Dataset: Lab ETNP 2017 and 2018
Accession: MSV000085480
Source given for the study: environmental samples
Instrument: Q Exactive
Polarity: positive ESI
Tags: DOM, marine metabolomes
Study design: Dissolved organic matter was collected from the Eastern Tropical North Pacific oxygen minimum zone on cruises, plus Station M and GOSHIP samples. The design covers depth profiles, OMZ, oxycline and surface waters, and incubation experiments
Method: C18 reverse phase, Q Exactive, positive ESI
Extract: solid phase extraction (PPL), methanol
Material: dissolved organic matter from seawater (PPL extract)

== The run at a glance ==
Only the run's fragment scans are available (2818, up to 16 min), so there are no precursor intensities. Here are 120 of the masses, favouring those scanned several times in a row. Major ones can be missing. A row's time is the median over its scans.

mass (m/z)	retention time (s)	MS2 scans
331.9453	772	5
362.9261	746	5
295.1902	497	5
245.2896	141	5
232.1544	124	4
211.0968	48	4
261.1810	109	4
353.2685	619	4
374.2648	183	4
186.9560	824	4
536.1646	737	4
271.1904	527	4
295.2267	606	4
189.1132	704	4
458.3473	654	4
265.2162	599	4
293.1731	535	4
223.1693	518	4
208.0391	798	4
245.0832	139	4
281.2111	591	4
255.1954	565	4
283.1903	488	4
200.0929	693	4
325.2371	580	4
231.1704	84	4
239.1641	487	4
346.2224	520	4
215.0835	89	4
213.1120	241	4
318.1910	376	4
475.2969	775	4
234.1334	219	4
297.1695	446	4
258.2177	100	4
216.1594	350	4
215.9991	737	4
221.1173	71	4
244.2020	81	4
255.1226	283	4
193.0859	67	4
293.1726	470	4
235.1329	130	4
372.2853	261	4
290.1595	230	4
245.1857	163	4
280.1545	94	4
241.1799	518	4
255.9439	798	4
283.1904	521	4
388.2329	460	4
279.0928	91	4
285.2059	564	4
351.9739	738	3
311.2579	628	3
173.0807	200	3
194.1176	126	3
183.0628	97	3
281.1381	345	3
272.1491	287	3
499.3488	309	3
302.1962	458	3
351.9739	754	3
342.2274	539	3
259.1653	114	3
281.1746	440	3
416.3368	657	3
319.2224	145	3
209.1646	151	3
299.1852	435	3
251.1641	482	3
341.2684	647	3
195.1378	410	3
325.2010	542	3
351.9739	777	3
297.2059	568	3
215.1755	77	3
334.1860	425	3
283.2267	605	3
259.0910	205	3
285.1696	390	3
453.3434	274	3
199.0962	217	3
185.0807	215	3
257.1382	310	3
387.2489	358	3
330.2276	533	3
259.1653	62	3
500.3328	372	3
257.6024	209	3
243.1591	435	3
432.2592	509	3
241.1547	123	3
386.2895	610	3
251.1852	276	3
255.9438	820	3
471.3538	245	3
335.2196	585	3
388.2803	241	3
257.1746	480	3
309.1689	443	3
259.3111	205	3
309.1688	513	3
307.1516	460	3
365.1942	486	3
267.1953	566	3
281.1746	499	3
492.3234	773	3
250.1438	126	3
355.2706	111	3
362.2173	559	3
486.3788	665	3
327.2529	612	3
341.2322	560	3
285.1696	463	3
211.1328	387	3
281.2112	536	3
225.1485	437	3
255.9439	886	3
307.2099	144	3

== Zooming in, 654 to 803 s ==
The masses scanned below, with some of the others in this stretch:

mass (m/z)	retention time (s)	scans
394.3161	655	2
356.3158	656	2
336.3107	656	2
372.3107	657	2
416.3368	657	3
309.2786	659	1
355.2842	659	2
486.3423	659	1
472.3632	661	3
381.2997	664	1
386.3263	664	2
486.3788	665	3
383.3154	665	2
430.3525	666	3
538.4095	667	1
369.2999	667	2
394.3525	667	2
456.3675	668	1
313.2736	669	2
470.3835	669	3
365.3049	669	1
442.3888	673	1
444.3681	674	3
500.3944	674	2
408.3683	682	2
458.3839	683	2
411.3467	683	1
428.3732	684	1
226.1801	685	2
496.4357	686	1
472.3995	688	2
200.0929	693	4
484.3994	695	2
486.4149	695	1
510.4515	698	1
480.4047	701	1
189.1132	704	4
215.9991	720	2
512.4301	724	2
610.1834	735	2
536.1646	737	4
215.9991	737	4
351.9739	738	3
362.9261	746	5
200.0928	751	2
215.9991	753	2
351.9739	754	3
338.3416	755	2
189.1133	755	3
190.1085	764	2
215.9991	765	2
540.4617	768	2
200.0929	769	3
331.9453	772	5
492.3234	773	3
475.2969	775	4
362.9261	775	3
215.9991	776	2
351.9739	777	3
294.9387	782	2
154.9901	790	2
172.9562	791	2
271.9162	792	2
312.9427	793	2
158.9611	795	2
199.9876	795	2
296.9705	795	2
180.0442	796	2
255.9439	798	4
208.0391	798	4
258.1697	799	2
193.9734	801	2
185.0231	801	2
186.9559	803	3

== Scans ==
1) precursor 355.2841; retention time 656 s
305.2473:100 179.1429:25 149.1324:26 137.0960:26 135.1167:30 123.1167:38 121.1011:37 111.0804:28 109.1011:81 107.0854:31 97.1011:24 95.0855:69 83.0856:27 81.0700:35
Likely formula C21H38O4 ([M+H]+, ion C21H39O4+). (p = 0.77)

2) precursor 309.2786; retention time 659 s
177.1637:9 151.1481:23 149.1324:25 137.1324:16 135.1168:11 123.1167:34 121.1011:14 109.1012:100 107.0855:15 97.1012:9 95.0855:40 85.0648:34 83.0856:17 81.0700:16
Likely formula C20H36O2 ([M+H]+, ion C20H37O2+). (p = 0.96)

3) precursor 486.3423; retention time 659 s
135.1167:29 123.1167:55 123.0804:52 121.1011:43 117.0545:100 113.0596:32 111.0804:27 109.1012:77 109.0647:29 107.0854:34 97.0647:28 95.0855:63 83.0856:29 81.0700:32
Composition C26H48NO7+; not identified further. (p = 0.95)

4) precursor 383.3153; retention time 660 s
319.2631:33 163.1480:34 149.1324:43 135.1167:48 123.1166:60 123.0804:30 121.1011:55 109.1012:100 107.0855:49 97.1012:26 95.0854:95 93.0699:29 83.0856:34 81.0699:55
Composition C23H43O4+; not identified further. (p = 0.99)

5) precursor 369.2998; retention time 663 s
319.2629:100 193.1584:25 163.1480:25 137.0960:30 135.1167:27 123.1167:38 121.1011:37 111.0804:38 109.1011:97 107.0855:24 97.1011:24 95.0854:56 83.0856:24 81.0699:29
Composition C22H41O4+; not identified further. (p = 1.00) Class: Fatty Acyls.

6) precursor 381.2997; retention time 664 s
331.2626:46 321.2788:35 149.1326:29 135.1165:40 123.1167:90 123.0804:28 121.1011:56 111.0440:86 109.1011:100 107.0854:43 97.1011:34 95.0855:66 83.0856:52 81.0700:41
Composition C23H41O4+; not identified further. (p = 0.99)

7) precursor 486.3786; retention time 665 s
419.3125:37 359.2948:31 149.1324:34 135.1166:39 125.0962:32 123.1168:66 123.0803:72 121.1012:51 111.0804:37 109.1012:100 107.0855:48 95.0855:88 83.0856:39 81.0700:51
Likely formula C27H48O6 ([M+NH4]+, ion C27H52NO6+). (p = 0.93)

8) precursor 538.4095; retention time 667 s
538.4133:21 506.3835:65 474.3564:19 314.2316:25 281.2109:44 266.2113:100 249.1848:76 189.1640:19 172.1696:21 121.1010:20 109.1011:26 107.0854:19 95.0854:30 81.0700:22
Composition C31H56NO6+; not identified further. (p = 0.98)

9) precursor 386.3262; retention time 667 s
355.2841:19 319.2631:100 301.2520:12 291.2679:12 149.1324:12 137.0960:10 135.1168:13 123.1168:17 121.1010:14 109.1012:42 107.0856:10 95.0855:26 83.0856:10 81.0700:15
Composition C22H44NO4+; not identified further. (p = 1.00)

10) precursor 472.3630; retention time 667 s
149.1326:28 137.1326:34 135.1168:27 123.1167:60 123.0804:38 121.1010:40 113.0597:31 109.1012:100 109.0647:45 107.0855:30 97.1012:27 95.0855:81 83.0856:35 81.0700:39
Composition C26H50NO6+; not identified further. (p = 0.94)

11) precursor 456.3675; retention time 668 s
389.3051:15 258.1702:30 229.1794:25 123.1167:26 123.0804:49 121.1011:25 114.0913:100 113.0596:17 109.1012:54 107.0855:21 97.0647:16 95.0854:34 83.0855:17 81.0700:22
Composition C26H50NO5+; not identified further. (p = 1.00)

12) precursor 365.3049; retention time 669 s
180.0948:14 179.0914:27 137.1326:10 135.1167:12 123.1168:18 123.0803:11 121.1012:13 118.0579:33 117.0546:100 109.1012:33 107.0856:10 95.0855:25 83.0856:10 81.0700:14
Composition C23H41O3+; not identified further. (p = 1.00)

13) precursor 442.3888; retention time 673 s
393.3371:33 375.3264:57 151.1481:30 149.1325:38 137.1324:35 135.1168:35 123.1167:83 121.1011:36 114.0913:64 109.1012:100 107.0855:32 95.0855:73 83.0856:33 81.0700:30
Composition C26H52NO4+; not identified further. (p = 1.00)

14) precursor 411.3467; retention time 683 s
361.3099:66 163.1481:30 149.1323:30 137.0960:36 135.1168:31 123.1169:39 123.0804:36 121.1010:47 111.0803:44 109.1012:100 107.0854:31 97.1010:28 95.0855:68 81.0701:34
Composition C25H47O4+; not identified further. (p = 0.98)

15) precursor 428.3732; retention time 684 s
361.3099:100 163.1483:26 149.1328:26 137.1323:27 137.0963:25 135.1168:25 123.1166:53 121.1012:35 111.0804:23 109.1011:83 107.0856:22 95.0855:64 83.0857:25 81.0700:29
Composition C25H50NO4+; not identified further. (p = 1.00)

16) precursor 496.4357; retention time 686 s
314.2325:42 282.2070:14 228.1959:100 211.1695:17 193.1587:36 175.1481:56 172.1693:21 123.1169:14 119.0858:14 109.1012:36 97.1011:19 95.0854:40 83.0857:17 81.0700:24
Ion formula probably C30H58NO4+. (p = 0.84)

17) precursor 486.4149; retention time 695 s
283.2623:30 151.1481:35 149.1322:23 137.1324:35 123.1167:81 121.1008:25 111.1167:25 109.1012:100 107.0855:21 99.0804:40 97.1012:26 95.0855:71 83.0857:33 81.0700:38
Composition C28H56NO5+; not identified further. (p = 0.99)

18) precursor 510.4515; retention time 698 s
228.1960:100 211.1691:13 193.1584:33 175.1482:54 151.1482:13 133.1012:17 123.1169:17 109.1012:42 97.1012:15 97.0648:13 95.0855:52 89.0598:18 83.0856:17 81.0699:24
Ion formula probably C31H60NO4+. (p = 0.88)

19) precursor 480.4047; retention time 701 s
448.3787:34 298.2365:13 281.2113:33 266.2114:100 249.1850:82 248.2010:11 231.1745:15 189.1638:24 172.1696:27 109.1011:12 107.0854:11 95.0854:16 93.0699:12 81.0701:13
Ion formula probably C29H54NO4+. (p = 0.81)

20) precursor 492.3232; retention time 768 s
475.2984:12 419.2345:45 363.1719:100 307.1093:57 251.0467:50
[M+NH4]+ of C28H43O4P; a weak lead is bis(2,4-ditert-butylphenyl) hydrogen phosphate, CC(C)(C)c1ccc(OP(=O)(O)Oc2ccc(C(C)(C)C)cc2C(C)(C)C)c(C(C)(C)C)c1 or something close to it. (p = 0.51). Class: Organic phosphoric acids and derivatives.
Candidates for C28H43O4P [M+NH4]+, with the chance of each:
  bis(2,4-ditert-butylphenyl) hydrogen phosphate, CC(C)(C)c1ccc(OP(=O)(O)Oc2ccc(C(C)(C)C)cc2C(C)(C)C)c(C(C)(C)C)c1 0.38
  bis(2,6-ditert-butylphenyl) hydrogen phosphate, CC(C)(C)c1cccc(C(C)(C)C)c1OP(=O)(O)Oc1c(C(C)(C)C)cccc1C(C)(C)C 0.04
  bis(3,5-ditert-butylphenyl) hydrogen phosphate, CC(C)(C)c1cc(OP(=O)(O)Oc2cc(C(C)(C)C)cc(C(C)(C)C)c2)cc(C(C)(C)C)c1 0.03
  something else 0.55

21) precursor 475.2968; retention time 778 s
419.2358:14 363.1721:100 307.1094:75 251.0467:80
Appears at about the same time as scan 20, and the two masses fit one molecule, C28H43O4P, as [M+NH4]+ there and [M+H]+ here. That would make the ion C28H44O4P+.
Candidates for C28H43O4P [M+H]+, with the chance of each:
  bis(2,4-ditert-butylphenyl) hydrogen phosphate, CC(C)(C)c1ccc(OP(=O)(O)Oc2ccc(C(C)(C)C)cc2C(C)(C)C)c(C(C)(C)C)c1 0.41
  something else 0.59

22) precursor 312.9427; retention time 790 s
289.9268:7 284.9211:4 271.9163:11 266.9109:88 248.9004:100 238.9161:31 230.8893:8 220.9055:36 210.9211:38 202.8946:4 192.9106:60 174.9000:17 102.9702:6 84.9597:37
Likely inorganic or metal-containing ion. (p = 0.80)

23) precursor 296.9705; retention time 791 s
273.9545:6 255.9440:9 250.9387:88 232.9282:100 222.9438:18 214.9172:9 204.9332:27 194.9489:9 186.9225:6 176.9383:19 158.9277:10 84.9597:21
Likely inorganic or metal-containing ion. (p = 0.80)

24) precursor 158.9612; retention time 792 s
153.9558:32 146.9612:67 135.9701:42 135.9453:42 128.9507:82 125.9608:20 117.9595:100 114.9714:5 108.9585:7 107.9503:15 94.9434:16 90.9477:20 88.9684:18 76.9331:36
Likely inorganic or metal-containing ion. (p = 0.80)

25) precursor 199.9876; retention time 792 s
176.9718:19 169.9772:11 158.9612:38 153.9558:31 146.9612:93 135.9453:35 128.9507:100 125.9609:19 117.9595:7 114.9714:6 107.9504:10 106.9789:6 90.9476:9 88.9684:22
Likely inorganic or metal-containing ion. (p = 0.80)

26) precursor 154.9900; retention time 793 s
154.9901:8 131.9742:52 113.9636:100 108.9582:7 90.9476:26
Likely inorganic or metal-containing ion. (p = 0.80)

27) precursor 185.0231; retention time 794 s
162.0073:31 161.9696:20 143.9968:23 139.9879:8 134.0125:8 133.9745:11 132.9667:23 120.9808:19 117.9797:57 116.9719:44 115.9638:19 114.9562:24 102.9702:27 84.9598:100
Likely inorganic or metal-containing ion. (p = 0.80)

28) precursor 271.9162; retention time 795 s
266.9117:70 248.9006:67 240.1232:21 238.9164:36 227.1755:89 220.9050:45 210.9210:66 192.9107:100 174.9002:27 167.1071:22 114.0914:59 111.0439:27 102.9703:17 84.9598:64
Likely inorganic or metal-containing ion. (p = 0.80)

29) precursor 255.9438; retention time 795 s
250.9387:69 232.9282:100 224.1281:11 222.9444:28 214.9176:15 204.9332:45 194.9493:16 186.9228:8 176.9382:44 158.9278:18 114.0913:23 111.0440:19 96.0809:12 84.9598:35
Likely inorganic or metal-containing ion. (p = 0.80)

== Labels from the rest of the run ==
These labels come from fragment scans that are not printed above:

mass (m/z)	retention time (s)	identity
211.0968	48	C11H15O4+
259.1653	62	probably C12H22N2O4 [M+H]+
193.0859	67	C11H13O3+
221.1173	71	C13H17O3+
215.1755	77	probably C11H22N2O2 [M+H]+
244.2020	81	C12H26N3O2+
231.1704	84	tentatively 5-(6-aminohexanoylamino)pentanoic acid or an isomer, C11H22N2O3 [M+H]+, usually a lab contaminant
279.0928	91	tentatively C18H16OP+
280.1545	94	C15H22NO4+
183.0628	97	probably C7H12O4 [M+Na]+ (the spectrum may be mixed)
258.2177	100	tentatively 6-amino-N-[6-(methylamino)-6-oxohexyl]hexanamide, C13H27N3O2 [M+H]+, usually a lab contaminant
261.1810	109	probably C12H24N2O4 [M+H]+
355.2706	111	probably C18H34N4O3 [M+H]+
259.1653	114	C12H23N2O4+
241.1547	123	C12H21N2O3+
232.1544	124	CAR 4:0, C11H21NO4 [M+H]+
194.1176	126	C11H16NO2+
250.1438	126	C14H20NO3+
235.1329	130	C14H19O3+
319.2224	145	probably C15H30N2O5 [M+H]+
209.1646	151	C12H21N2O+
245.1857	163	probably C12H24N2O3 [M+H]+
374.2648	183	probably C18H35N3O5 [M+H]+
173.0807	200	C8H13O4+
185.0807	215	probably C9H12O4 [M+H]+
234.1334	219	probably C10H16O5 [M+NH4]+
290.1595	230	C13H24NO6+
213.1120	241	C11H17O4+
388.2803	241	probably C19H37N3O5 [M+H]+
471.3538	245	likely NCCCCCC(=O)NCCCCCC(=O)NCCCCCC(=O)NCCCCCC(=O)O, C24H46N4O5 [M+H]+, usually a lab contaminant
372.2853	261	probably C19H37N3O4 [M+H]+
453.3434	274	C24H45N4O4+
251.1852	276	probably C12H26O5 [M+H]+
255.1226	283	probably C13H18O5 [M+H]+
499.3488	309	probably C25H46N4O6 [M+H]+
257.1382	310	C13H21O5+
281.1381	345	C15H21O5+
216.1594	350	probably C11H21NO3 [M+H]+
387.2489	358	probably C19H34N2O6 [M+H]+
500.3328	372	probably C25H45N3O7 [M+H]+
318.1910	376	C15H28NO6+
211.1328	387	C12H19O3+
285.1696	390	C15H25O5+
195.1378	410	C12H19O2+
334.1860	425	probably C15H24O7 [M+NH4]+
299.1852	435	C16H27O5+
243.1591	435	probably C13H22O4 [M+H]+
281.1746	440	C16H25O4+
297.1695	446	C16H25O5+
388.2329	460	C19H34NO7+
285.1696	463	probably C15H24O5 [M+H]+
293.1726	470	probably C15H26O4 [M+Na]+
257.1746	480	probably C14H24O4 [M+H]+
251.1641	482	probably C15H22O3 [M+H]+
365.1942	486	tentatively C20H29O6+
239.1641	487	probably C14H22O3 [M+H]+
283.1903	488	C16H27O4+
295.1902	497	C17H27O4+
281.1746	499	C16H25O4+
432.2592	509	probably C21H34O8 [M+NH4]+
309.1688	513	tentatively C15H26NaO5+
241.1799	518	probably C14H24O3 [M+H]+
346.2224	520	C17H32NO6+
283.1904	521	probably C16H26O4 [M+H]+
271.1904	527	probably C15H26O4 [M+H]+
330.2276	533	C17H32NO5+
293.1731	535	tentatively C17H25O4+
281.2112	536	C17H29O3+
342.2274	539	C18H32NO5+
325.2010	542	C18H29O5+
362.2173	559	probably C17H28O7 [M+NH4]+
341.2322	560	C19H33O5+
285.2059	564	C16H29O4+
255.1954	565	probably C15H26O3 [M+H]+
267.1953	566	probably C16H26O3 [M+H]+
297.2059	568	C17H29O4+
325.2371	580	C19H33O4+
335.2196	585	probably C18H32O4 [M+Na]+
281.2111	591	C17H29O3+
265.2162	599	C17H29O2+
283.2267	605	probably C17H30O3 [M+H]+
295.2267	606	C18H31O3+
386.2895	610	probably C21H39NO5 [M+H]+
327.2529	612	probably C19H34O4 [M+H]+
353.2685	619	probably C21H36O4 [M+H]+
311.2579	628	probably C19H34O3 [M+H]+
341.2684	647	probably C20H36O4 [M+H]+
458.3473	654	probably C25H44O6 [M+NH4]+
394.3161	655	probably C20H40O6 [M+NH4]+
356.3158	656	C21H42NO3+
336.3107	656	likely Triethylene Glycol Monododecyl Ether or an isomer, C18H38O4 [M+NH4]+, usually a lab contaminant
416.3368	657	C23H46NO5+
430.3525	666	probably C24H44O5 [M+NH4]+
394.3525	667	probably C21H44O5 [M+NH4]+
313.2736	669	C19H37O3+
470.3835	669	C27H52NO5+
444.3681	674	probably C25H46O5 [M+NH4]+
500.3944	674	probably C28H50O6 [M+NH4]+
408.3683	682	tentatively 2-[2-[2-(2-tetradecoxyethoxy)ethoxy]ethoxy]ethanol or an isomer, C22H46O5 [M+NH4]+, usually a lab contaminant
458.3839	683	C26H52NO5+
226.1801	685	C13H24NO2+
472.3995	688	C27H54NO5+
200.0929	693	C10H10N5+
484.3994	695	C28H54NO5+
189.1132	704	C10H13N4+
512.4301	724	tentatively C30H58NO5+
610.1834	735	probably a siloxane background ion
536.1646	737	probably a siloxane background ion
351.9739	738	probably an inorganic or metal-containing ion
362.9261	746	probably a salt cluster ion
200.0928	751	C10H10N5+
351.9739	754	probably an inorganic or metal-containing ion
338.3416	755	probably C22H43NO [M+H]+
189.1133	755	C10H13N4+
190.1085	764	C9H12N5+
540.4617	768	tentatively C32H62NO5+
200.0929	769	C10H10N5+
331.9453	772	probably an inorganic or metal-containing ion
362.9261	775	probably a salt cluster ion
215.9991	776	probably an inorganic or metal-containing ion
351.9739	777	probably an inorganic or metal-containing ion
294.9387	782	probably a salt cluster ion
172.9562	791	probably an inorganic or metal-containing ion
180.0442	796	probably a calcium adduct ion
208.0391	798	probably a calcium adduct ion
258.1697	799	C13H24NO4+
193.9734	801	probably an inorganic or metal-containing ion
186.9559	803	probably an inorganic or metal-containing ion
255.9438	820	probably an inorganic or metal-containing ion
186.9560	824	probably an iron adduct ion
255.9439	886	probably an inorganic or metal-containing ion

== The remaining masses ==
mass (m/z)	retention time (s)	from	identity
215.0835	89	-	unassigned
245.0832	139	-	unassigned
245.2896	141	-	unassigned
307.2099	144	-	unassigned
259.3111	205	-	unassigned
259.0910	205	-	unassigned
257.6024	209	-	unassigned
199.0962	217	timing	probably [M+H-H2O]+ of the molecule that gives 234.1334 (C10H16O5)
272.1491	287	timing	probably [M+NH4]+ of the molecule that gives 255.1226 (C13H18O5)
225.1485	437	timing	probably [M+H-H2O]+ of the molecule that gives 243.1591 (C13H22O4)
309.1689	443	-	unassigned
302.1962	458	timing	probably [M+NH4]+ of the molecule that gives 285.1696 (C15H24O5)
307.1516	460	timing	probably [M+Na]+ of the molecule that gives 285.1696 (C15H24O5)
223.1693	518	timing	probably [M+H-H2O]+ of the molecule that gives 241.1799 (C14H24O3)
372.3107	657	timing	probably [M+NH4]+ of the molecule that gives 355.2842 (C21H38O4)
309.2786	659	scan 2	probably C20H36O2 [M+H]+
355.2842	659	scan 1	probably C21H38O4 [M+H]+
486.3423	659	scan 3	C26H48NO7+
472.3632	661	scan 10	C26H50NO6+
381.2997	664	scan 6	C23H41O4+
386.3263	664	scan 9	C22H44NO4+
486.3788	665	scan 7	probably C27H48O6 [M+NH4]+
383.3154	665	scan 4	C23H43O4+
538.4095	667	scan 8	C31H56NO6+
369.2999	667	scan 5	C22H41O4+
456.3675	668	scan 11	C26H50NO5+
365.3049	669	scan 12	C23H41O3+
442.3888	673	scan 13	C26H52NO4+
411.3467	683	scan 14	C25H47O4+
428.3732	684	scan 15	C25H50NO4+
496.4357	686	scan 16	tentatively C30H58NO4+
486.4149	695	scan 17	C28H56NO5+
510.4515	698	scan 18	tentatively C31H60NO4+
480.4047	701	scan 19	tentatively C29H54NO4+
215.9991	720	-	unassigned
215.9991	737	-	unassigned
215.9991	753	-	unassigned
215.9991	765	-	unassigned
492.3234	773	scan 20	tentatively bis(2,4-ditert-butylphenyl) hydrogen phosphate or an isomer, C28H43O4P [M+NH4]+, usually a lab contaminant
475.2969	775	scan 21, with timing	probably [M+H]+ of the molecule that gives 492.3234 (C28H43O4P), usually a lab contaminant
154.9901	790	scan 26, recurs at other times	probably an inorganic or metal-containing ion (perhaps background, or a peak's tail)
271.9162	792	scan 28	probably an inorganic or metal-containing ion
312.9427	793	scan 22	probably an inorganic or metal-containing ion
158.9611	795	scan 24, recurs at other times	probably an inorganic or metal-containing ion (perhaps background, or a peak's tail)
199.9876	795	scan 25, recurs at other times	probably an inorganic or metal-containing ion (perhaps background, or a peak's tail)
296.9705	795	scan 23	probably an inorganic or metal-containing ion
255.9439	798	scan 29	probably an inorganic or metal-containing ion
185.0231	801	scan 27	probably an inorganic or metal-containing ion

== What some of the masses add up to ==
- At 219 s, 2 masses probably come from one molecule, C10H16O5: 234.1334 [M+NH4]+ and 199.0962 [M+H-H2O]+.
- At 283 s, 2 masses probably come from one molecule, C13H18O5: 255.1226 [M+H]+ and 272.1491 [M+NH4]+.
- At 435 s, 2 masses probably come from one molecule, C13H22O4: 243.1591 [M+H]+ and 225.1485 [M+H-H2O]+.
- At 463 s, 3 masses probably come from one molecule, C15H24O5: 285.1696 [M+H]+, 307.1516 [M+Na]+ and 302.1962 [M+NH4]+.
- At 518 s, 2 masses probably come from one molecule, C14H24O3: 241.1799 [M+H]+ and 223.1693 [M+H-H2O]+.
- At 659 s, 2 masses probably come from one molecule, C21H38O4: 355.2842 [M+H]+ and 372.3107 [M+NH4]+.
- At 773 s, 2 masses probably come from one molecule, tentatively bis(2,4-ditert-butylphenyl) hydrogen phosphate or an isomer (C28H43O4P), usually a lab contaminant: 492.3234 [M+NH4]+ and 475.2969 [M+H]+.